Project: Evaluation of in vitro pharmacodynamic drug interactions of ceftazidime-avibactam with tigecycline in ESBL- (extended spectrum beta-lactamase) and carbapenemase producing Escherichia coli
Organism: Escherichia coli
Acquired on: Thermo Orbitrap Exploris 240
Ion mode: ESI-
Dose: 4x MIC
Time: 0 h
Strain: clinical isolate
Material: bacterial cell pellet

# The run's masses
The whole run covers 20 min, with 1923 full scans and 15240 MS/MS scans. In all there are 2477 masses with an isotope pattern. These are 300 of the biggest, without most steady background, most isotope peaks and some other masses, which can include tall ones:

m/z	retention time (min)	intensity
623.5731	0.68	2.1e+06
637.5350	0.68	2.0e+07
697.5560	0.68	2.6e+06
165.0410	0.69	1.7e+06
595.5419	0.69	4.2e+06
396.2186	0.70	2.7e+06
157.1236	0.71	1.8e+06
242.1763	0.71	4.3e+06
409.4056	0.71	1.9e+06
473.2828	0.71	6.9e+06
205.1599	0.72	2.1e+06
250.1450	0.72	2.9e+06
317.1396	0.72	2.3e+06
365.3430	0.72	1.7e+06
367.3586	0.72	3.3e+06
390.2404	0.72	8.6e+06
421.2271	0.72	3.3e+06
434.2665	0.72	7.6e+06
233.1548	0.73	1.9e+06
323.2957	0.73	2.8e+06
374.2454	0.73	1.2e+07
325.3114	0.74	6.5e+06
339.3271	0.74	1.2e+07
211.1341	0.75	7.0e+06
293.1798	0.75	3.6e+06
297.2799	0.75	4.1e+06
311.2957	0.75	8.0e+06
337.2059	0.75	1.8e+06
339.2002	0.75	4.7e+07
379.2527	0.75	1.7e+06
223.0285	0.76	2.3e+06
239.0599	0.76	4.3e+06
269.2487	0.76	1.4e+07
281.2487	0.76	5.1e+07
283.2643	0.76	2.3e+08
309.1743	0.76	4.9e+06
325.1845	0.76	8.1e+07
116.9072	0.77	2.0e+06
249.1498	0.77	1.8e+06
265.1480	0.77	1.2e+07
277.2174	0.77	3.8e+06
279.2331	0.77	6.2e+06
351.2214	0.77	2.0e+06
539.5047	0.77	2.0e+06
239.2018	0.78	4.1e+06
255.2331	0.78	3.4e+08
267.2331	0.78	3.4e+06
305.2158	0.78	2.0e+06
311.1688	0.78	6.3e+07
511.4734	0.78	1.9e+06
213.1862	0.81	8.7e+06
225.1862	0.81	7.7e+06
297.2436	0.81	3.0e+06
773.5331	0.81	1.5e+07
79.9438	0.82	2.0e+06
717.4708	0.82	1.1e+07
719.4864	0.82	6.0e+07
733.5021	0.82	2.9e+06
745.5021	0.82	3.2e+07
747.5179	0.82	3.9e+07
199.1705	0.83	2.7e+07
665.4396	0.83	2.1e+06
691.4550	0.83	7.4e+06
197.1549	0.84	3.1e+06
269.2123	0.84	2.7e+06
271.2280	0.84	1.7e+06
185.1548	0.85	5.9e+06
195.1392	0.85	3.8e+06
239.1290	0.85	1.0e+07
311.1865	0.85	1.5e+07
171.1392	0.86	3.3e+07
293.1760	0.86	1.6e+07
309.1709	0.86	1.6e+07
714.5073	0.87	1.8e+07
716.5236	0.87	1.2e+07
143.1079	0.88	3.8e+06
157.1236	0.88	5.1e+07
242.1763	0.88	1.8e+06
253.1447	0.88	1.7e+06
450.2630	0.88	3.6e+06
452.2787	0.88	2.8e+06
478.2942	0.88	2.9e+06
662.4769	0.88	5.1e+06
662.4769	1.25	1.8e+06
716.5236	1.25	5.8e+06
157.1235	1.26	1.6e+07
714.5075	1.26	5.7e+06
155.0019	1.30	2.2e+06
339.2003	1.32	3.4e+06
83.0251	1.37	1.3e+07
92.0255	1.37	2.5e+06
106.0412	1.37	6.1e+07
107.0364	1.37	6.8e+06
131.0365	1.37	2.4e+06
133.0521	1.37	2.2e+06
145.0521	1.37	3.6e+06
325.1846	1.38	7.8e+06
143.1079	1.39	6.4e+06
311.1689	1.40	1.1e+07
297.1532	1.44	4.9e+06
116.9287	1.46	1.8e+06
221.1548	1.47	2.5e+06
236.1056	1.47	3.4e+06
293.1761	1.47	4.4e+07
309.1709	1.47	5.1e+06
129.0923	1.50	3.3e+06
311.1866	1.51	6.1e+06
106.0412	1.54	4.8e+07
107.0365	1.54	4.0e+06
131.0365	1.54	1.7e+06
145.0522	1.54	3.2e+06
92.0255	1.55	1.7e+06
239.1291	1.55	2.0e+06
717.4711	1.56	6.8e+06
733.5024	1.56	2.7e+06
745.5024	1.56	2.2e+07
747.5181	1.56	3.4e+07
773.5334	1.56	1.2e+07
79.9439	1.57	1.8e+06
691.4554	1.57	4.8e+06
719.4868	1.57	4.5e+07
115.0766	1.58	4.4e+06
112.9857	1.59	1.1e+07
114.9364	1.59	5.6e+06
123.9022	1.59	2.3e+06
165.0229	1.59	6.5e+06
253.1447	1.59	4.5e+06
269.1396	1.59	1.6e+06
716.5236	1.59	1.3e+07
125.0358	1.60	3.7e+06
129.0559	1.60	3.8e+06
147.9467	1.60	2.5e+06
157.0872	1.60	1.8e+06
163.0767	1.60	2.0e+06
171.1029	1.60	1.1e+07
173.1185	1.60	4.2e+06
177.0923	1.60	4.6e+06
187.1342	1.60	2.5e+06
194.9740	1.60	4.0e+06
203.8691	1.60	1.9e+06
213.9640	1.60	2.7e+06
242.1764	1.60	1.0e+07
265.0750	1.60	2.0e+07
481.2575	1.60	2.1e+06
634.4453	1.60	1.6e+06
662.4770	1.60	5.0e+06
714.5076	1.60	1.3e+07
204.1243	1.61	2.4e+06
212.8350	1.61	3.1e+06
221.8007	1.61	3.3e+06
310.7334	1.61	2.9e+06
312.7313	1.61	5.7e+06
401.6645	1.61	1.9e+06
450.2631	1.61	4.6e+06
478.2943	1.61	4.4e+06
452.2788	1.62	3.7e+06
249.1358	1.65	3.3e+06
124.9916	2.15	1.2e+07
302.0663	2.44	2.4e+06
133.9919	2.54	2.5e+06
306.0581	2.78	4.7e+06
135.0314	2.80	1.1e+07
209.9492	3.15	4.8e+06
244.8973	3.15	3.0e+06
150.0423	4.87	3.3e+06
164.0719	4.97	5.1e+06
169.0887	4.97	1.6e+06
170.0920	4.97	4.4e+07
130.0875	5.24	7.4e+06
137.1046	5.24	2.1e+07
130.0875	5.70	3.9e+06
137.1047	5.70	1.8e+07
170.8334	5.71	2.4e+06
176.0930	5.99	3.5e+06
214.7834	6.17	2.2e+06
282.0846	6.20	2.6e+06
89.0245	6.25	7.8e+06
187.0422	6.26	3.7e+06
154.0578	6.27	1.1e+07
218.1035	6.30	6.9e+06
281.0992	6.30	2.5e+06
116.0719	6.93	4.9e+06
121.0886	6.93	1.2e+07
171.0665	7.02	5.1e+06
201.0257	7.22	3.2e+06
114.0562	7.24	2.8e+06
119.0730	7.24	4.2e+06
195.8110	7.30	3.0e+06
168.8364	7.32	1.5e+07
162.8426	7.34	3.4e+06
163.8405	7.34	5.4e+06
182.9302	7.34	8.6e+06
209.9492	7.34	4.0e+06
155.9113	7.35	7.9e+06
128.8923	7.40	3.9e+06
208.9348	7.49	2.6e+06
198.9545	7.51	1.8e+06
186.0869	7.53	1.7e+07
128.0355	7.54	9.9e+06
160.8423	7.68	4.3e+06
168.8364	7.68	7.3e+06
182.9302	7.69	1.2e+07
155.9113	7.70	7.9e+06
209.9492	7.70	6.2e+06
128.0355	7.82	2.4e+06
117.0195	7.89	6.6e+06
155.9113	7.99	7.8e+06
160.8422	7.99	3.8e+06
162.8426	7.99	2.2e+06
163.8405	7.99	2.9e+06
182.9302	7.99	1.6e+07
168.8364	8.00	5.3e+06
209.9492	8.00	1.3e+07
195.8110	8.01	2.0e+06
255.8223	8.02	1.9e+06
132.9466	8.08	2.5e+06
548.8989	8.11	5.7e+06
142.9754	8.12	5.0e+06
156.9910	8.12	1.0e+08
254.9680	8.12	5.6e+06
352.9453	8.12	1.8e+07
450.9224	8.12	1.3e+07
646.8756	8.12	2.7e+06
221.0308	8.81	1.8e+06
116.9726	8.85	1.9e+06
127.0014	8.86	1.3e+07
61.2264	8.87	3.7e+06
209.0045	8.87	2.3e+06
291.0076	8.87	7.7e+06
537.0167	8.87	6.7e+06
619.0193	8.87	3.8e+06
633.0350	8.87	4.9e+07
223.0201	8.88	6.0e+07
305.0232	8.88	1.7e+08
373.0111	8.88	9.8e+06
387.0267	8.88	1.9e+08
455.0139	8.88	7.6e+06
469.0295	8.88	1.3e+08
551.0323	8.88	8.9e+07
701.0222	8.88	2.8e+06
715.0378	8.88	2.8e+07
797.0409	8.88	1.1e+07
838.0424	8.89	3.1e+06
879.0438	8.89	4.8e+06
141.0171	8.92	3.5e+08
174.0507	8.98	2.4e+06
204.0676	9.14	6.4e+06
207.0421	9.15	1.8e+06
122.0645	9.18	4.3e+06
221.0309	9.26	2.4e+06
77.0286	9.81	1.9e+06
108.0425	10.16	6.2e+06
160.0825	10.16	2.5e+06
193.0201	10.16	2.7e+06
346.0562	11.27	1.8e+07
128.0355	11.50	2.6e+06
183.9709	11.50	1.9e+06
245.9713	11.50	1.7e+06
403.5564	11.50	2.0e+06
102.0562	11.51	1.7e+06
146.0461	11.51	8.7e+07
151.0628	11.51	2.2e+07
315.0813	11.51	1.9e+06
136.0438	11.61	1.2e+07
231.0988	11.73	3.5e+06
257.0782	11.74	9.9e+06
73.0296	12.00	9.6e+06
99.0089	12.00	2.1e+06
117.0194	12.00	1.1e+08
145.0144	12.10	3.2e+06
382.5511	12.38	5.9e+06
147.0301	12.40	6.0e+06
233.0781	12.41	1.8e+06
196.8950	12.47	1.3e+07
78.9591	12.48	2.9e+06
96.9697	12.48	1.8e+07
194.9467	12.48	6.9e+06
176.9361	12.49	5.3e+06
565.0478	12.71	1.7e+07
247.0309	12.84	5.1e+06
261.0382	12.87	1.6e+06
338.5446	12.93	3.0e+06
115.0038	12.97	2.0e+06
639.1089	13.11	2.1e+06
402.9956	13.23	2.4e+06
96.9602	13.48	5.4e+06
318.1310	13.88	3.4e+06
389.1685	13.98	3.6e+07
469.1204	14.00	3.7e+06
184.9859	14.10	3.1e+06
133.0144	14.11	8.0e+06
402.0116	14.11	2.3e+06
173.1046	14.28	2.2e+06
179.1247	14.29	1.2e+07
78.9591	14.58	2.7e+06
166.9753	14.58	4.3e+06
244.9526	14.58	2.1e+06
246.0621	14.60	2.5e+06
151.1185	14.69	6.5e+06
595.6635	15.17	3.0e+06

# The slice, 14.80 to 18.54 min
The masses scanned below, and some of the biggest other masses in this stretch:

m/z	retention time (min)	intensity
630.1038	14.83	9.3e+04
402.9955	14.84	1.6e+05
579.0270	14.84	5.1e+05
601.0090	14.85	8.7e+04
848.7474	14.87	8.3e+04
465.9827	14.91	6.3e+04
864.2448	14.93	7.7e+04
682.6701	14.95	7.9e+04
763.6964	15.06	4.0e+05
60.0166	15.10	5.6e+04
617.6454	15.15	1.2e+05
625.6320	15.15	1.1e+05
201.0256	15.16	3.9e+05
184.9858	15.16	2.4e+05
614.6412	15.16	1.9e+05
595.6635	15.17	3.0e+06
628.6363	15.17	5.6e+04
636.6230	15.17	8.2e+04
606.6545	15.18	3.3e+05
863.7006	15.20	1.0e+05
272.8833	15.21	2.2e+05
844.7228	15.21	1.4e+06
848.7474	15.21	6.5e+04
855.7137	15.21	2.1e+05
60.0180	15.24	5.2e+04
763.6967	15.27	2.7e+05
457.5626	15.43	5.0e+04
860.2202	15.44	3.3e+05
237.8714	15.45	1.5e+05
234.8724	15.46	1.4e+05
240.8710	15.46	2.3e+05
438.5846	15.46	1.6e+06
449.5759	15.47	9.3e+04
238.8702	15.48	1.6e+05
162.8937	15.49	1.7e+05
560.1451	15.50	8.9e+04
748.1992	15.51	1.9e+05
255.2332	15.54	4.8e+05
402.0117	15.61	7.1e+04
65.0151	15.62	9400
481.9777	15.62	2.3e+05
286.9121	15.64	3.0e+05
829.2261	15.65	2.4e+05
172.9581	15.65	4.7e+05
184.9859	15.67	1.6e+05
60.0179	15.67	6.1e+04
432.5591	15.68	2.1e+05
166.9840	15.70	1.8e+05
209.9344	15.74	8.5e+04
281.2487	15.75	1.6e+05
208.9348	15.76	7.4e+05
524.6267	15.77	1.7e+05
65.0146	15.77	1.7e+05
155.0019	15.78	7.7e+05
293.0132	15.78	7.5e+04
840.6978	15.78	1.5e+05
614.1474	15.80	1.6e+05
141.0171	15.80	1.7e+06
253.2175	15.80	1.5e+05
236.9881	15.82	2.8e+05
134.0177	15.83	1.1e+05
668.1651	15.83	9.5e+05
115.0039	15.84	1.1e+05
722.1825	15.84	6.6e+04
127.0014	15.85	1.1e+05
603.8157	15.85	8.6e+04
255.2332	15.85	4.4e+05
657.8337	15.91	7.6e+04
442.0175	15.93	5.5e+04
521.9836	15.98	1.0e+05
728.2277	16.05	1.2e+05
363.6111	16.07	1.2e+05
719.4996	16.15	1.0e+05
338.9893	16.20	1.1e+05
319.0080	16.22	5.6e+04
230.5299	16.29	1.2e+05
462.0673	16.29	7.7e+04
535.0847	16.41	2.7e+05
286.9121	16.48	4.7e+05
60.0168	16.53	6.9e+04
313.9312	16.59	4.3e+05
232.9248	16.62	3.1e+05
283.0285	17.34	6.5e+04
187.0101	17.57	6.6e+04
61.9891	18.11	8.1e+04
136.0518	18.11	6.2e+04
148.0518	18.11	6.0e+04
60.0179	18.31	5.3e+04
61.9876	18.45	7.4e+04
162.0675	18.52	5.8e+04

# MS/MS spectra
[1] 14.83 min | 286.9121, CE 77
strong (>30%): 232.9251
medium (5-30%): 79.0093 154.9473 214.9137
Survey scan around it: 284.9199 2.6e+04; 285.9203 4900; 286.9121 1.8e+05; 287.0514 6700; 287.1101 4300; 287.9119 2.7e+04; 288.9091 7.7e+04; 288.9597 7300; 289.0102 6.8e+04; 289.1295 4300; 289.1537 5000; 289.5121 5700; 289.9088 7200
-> Reads as inorganic or metal-containing ion. A better scan would help confirm this.

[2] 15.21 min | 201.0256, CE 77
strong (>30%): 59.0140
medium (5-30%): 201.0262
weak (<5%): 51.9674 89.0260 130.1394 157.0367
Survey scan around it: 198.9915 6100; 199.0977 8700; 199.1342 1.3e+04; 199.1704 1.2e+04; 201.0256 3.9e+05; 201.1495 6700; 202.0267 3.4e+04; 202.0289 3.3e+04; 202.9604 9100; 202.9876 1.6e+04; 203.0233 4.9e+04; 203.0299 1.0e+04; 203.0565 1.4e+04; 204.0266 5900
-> Formula candidates: C5H13O4S2-, score 0.08.

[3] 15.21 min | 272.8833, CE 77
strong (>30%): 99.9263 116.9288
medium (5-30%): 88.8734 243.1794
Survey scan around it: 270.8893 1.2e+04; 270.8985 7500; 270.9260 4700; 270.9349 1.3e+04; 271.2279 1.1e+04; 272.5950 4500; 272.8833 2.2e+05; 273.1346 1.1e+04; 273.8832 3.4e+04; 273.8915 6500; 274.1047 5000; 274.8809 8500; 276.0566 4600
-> Reads as inorganic or metal-containing ion.

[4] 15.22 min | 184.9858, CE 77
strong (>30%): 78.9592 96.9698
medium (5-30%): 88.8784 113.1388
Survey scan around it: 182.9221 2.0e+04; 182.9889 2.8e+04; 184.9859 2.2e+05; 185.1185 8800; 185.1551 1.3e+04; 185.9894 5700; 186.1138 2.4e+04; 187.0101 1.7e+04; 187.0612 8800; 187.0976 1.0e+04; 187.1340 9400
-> Tentatively 3-phosphoglyceric acid, O=C(O)C(O)COP(=O)(O)O or a related isomer (C3H7O7P, [M-H]-).
Peaks: 78.9592 O3P-; 96.9698 H2O4P-
Candidates for C3H7O7P [M-H]-, with the chance of each: 3-phosphoglyceric acid, O=C(O)C(O)COP(=O)(O)O (0.41); 2-phosphoglyceric acid, O=C(O)C(CO)OP(=O)(O)O (0.15); none of these (0.44)

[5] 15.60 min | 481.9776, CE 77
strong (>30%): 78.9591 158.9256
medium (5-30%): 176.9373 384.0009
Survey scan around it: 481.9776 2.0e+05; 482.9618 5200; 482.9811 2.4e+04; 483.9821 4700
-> Ion C9H15N3O14P3-, likely [M-H]- of C9H16N3O14P3; structure open.
Peaks: 78.9591 O3P-; 384.0009 C9H12N3O10P2-
Candidates for C9H16N3O14P3 [M-H]-, with the chance of each: NC1C(O)C(COP(=O)(O)OP(=O)(O)OP(=O)(O)O)OC1n1ccc(=O)[nH]c1=O (0.13); Cytidine triphosphate, Nc1ccn(C2OC(COP(=O)(O)OP(=O)(O)OP(=O)(O)O)C(O)C2O)c(=O)n1 (0.08); none of these (0.79)

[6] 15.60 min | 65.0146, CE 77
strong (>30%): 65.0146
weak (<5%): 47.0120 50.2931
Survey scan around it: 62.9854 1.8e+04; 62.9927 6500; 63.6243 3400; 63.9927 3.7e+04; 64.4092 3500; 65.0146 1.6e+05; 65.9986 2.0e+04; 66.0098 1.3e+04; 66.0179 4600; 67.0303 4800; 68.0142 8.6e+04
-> The ion is C3HN2-. A better scan would help confirm this.

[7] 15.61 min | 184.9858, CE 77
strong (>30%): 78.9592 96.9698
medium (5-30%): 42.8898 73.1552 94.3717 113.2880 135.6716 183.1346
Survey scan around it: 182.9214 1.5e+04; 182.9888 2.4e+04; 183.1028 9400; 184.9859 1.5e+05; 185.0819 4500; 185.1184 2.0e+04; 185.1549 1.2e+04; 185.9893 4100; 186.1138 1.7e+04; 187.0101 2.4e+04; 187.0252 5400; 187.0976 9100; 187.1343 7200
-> Tentatively 3-phosphoglyceric acid, O=C(O)C(O)COP(=O)(O)O or a related isomer (C3H7O7P, [M-H]-).
Peaks: 78.9592 O3P-; 96.9698 H2O4P-
Candidates for C3H7O7P [M-H]-, with the chance of each: 3-phosphoglyceric acid, O=C(O)C(O)COP(=O)(O)O (0.45); 2-phosphoglyceric acid, O=C(O)C(CO)OP(=O)(O)O (0.26); (3-hydroperoxy-2-oxopropyl) dihydrogen phosphate, O=C(COO)COP(=O)(O)O (0.05); none of these (0.24)

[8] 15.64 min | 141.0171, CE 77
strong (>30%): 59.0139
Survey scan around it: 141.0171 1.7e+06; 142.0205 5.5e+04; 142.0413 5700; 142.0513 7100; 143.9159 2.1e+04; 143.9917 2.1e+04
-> Tentative composition C4H6NaO4-. This ion alone may not settle the call.
Peaks: 59.0139 C2H3O2-

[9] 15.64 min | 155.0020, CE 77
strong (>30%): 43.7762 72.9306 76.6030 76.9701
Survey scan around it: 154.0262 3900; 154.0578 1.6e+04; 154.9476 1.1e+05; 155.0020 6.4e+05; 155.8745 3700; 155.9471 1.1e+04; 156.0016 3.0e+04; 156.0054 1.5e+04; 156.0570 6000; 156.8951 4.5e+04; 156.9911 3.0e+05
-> Tentative composition C3H7O5S-. A better scan would help confirm this.

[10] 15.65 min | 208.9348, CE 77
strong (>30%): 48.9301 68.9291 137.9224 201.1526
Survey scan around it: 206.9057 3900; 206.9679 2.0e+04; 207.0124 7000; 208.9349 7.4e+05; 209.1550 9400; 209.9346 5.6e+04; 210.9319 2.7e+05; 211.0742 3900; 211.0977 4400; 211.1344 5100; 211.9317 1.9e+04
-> Reads as inorganic or metal-containing ion.

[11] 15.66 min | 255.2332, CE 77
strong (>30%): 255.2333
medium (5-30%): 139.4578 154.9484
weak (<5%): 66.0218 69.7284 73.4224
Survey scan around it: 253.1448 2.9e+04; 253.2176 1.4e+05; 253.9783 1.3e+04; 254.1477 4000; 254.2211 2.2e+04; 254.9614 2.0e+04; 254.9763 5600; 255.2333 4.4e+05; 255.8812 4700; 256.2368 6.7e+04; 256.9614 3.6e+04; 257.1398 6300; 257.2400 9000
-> The ion is C16H31O2-. A better scan would help confirm this.

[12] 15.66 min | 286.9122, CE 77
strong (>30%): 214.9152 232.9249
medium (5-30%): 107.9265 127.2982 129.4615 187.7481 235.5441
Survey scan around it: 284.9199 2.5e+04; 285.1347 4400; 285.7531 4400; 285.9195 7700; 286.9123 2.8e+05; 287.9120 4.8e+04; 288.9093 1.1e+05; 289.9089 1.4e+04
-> Reads as inorganic or metal-containing ion. A better scan would help confirm this.

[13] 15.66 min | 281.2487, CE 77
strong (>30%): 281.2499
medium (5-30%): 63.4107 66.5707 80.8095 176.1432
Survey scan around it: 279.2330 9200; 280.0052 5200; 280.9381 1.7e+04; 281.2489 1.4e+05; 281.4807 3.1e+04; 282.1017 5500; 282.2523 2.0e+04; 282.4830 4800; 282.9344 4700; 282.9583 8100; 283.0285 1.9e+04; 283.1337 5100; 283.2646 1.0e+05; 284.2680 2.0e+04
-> The ion is C18H33O2-. A better scan would help confirm this.

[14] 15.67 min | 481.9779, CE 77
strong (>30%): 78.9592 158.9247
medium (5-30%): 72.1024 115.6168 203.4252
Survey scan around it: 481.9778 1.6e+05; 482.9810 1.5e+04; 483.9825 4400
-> [M-H]- of C9H16N3O14P3; best candidate, uncertain: Cytidine triphosphate, Nc1ccn(C2OC(COP(=O)(O)OP(=O)(O)OP(=O)(O)O)C(O)C2O)c(=O)n1. Class: Pyrimidine nucleotides.
Peaks: 78.9592 O3P-
Candidates for C9H16N3O14P3 [M-H]-, with the chance of each: Cytidine triphosphate, Nc1ccn(C2OC(COP(=O)(O)OP(=O)(O)OP(=O)(O)O)C(O)C2O)c(=O)n1 (0.51); Nc1nc(=O)n(C2CC(O)C(CO)O2)cc1OP(=O)(O)OP(=O)(O)OP(=O)(O)O (0.05); N=c1ccn(C2CC(O)C(COP(=O)(O)OP(=O)(O)OP(=O)(O)O)O2)c(=O)n1O (0.04); Nc1ccn(C2OC(CO)C(O)C2OP(=O)(O)OP(=O)(O)OP(=O)(O)O)c(=O)n1 (0.04); none of these (0.36)

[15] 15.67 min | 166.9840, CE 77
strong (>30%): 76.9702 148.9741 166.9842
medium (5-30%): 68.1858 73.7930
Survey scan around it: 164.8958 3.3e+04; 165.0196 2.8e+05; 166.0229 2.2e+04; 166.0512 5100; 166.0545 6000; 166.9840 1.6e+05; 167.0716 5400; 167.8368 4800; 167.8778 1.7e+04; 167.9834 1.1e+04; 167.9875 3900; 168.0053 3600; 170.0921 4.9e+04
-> Reads as inorganic or metal-containing ion.

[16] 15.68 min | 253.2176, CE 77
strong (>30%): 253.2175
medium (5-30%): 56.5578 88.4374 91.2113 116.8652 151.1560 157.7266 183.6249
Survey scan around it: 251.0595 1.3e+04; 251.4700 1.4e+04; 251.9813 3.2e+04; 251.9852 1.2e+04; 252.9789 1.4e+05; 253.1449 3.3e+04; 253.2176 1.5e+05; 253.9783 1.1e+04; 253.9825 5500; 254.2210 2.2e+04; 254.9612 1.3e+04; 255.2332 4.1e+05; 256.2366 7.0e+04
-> The ion is C16H29O2-. A better scan would help confirm this. Some main peaks are unassigned, so the spectrum may be mixed. The spectrum may be mixed.

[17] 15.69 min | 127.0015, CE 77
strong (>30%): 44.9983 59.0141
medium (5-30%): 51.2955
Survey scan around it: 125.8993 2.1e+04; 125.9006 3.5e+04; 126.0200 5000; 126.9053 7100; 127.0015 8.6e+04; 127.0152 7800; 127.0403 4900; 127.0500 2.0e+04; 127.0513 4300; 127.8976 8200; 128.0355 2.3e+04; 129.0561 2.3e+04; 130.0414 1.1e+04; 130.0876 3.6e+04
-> Probably not a sample metabolite as such: salt cluster ion, C3H4O4Na-.

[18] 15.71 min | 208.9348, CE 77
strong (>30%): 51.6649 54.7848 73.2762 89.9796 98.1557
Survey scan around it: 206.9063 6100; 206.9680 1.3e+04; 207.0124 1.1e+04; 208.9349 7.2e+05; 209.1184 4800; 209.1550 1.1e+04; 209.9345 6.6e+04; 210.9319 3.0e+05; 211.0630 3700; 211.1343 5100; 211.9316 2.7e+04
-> Tentative composition C5H3Cl2N2OS-. A better scan would help confirm this. Some main peaks are unassigned, so the spectrum may be mixed.

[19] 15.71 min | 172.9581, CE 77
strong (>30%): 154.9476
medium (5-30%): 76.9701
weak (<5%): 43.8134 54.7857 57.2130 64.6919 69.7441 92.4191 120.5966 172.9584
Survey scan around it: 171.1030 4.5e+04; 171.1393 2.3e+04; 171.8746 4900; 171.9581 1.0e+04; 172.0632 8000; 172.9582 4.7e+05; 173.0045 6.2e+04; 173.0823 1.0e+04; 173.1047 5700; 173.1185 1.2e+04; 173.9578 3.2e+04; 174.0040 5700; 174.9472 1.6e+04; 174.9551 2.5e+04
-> Tentative composition C2H5O5S2-. A better scan would help confirm this.
Peaks: 76.9701 CHO2S-; 154.9476 C2H3O4S2-; 172.9584 precursor

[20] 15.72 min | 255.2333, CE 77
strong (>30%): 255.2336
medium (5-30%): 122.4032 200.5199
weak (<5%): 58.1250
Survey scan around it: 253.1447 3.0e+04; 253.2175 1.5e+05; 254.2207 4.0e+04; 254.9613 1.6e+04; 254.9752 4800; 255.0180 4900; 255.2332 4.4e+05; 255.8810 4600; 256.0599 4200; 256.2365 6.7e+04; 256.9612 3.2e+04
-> Tentative composition C16H31O2-. A better scan would help confirm this.

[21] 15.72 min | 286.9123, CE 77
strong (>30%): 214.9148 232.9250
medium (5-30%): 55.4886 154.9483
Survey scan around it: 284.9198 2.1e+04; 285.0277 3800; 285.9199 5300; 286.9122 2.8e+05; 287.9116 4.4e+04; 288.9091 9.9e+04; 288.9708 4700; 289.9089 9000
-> Reads as inorganic or metal-containing ion. A better scan would help confirm this.

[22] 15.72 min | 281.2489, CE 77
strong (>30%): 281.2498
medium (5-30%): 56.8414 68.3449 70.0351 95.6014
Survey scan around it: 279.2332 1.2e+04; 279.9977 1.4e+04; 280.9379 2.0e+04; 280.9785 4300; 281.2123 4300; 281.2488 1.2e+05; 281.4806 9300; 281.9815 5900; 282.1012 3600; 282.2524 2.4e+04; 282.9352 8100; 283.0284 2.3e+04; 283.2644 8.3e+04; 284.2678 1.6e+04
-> The ion is C18H33O2-. A better scan would help confirm this.

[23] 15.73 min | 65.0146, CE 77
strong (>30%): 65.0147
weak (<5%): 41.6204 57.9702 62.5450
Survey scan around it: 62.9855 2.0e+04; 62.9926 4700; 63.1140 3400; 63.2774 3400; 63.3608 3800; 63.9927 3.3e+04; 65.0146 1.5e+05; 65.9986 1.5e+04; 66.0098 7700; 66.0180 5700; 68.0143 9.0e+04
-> Tentative composition C3HN2-. A better scan would help confirm this.

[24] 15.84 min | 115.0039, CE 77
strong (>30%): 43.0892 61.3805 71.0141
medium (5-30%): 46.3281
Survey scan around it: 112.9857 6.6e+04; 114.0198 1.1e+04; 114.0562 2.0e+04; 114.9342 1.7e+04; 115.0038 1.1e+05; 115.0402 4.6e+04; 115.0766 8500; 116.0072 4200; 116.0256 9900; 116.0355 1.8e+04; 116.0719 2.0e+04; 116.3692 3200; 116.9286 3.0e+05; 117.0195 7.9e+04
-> Ion C4H3O4-, likely [M-H]- of C4H4O4; structure open. A better scan would help confirm this.
Peaks: 71.0141 C3H3O2-
Candidates for C4H4O4 [M-H]-, with the chance of each: Fumaric acid, O=C(O)C=CC(=O)O (0.43); 2-oxooxetane-3-carboxylic acid, O=C(O)C1COC1=O (0.10); 2-methyl-3-oxooxirane-2-carboxylic acid, CC1(C(=O)O)OC1=O (0.05); none of these (0.42)

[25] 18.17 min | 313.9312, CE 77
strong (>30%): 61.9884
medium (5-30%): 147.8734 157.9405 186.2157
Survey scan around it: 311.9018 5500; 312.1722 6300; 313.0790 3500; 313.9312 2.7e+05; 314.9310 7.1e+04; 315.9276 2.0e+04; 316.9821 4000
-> Reads as inorganic or metal-containing ion. A better scan would help confirm this.

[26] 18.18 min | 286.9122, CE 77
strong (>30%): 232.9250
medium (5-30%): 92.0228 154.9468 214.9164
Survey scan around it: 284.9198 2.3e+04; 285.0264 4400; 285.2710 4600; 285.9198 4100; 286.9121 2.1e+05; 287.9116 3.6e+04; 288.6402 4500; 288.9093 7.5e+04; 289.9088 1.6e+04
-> Reads as inorganic or metal-containing ion. A better scan would help confirm this.

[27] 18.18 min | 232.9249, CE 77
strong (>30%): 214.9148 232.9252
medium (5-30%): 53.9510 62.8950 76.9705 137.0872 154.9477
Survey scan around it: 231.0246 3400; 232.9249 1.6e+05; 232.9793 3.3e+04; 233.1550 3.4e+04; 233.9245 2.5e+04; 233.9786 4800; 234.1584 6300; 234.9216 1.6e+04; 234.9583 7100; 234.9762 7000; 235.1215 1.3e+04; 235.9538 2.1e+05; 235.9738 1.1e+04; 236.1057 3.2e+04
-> Reads as inorganic or metal-containing ion.

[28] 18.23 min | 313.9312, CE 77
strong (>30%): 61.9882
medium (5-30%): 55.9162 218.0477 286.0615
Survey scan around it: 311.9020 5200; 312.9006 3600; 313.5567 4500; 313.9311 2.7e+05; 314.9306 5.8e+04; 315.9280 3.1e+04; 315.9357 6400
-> Reads as inorganic or metal-containing ion. A better scan would help confirm this.

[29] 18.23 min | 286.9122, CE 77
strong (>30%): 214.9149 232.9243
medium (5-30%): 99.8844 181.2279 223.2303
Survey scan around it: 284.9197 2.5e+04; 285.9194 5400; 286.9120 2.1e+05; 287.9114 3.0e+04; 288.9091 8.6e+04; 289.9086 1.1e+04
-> Reads as inorganic or metal-containing ion.

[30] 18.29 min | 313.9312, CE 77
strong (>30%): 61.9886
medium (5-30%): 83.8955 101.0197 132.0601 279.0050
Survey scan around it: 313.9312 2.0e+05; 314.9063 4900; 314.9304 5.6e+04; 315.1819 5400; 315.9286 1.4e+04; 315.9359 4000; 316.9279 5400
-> Reads as inorganic or metal-containing ion. A better scan would help confirm this.

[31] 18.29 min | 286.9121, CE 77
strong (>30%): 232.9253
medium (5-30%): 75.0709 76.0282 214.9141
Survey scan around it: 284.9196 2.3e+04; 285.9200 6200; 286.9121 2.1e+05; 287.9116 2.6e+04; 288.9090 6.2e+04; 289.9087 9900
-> Reads as inorganic or metal-containing ion.

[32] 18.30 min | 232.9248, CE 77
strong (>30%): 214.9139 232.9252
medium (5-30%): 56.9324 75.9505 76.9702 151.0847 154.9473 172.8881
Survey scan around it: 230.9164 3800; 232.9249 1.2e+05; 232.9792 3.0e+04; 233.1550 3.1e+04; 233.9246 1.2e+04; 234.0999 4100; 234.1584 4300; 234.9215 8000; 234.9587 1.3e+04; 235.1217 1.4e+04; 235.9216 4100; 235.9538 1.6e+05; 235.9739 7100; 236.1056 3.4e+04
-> Reads as inorganic or metal-containing ion.

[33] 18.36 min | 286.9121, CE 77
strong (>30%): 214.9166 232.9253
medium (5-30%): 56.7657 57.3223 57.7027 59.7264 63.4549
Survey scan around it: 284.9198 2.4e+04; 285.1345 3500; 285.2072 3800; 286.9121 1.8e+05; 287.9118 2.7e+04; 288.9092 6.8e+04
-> Reads as inorganic or metal-containing ion. A better scan would help confirm this.

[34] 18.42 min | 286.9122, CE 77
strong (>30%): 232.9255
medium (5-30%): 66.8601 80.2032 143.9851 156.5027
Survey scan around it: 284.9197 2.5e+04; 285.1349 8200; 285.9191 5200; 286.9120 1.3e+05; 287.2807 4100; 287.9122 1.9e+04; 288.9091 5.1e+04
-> Reads as inorganic or metal-containing ion. A better scan would help confirm this.

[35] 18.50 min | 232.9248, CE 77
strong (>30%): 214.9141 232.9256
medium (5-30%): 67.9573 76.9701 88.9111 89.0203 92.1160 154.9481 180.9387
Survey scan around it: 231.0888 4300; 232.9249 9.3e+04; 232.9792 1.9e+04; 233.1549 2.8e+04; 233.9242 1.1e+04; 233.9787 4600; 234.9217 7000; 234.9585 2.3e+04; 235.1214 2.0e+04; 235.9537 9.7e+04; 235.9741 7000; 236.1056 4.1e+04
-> Reads as inorganic or metal-containing ion.

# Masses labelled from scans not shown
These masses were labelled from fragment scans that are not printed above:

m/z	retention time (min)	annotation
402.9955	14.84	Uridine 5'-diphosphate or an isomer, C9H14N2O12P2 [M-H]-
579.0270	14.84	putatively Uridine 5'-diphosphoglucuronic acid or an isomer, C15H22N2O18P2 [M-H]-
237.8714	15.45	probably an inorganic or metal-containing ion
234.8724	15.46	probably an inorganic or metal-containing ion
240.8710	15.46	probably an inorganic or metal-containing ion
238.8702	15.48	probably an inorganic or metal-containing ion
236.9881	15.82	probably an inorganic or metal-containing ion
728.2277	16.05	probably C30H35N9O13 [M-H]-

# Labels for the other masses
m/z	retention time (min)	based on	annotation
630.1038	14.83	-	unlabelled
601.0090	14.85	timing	probably [M+Na-2H]- of the molecule that gives 579.0270 (putatively Uridine 5'-diphosphoglucuronic acid or an isomer)
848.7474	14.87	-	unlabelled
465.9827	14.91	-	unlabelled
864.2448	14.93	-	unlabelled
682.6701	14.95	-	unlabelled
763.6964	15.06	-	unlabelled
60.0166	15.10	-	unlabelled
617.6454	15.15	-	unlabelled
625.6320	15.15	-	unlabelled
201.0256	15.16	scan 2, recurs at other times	unlabelled (perhaps background, or a peak's tail)
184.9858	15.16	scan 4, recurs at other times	tentatively 3-phosphoglyceric acid or an isomer, C3H7O7P [M-H]- (perhaps background, or a peak's tail)
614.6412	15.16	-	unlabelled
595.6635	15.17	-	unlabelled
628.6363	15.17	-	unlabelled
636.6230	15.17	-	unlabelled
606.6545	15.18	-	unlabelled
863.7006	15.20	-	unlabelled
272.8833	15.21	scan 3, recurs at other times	probably an inorganic or metal-containing ion (perhaps background, or a peak's tail)
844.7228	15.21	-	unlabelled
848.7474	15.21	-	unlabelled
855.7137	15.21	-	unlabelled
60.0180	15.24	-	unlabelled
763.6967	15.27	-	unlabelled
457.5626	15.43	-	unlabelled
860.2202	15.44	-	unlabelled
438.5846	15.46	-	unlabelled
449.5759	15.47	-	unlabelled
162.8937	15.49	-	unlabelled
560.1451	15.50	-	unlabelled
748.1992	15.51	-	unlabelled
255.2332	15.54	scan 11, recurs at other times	probably C16H31O2- (perhaps background, or a peak's tail)
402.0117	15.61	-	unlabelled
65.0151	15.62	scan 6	probably C3HN2-
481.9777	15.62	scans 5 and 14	tentatively Cytidine triphosphate, C9H16N3O14P3 [M-H]-
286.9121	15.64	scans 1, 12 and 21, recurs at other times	probably an inorganic or metal-containing ion (perhaps background, or a peak's tail)
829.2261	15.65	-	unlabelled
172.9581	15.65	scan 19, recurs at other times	tentatively C2H5O5S2- (perhaps background, or a peak's tail)
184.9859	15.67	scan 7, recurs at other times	tentatively 3-phosphoglyceric acid or an isomer, C3H7O7P [M-H]- (perhaps background, or a peak's tail)
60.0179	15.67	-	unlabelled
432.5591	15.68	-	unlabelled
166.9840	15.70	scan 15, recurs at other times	probably an inorganic or metal-containing ion (perhaps background, or a peak's tail)
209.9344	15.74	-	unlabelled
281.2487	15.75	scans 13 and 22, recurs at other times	probably C18H33O2- (perhaps background, or a peak's tail)
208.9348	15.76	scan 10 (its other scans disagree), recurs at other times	probably an inorganic or metal-containing ion (perhaps background, or a peak's tail)
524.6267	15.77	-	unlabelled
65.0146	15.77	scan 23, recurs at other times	tentatively C3HN2- (perhaps background, or a peak's tail)
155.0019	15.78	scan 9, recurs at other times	tentatively C3H7O5S- (perhaps background, or a peak's tail)
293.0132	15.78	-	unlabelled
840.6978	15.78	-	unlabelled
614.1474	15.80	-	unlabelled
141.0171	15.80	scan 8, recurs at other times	tentatively C4H6NaO4- (perhaps background, or a peak's tail)
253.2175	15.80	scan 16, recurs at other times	probably C16H29O2- (the spectrum may be mixed) (perhaps background, or a peak's tail)
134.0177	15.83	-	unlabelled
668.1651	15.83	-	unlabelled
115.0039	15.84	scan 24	probably C4H4O4 [M-H]-
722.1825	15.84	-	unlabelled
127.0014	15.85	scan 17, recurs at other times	probably a salt cluster ion (perhaps background, or a peak's tail)
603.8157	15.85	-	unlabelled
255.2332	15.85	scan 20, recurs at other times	tentatively C16H31O2- (perhaps background, or a peak's tail)
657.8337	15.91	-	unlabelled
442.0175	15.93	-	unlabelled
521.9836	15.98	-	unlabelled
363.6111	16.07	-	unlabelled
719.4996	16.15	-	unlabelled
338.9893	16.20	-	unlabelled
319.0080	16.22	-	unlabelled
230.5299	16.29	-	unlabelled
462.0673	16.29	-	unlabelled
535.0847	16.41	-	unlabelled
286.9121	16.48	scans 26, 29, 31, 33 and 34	probably an inorganic or metal-containing ion
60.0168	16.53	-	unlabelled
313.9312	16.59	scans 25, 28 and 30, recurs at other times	probably an inorganic or metal-containing ion (perhaps background, or a peak's tail)
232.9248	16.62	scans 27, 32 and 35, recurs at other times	probably an inorganic or metal-containing ion (perhaps background, or a peak's tail)
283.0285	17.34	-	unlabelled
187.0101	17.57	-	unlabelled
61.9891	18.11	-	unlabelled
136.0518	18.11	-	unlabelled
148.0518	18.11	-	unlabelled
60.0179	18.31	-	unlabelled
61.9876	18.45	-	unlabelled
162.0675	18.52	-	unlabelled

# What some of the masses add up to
- At 14.84 min, 2 masses probably come from one molecule, putatively Uridine 5'-diphosphoglucuronic acid or an isomer (C15H22N2O18P2): 579.0270 [M-H]- and 601.0090 [M+Na-2H]-.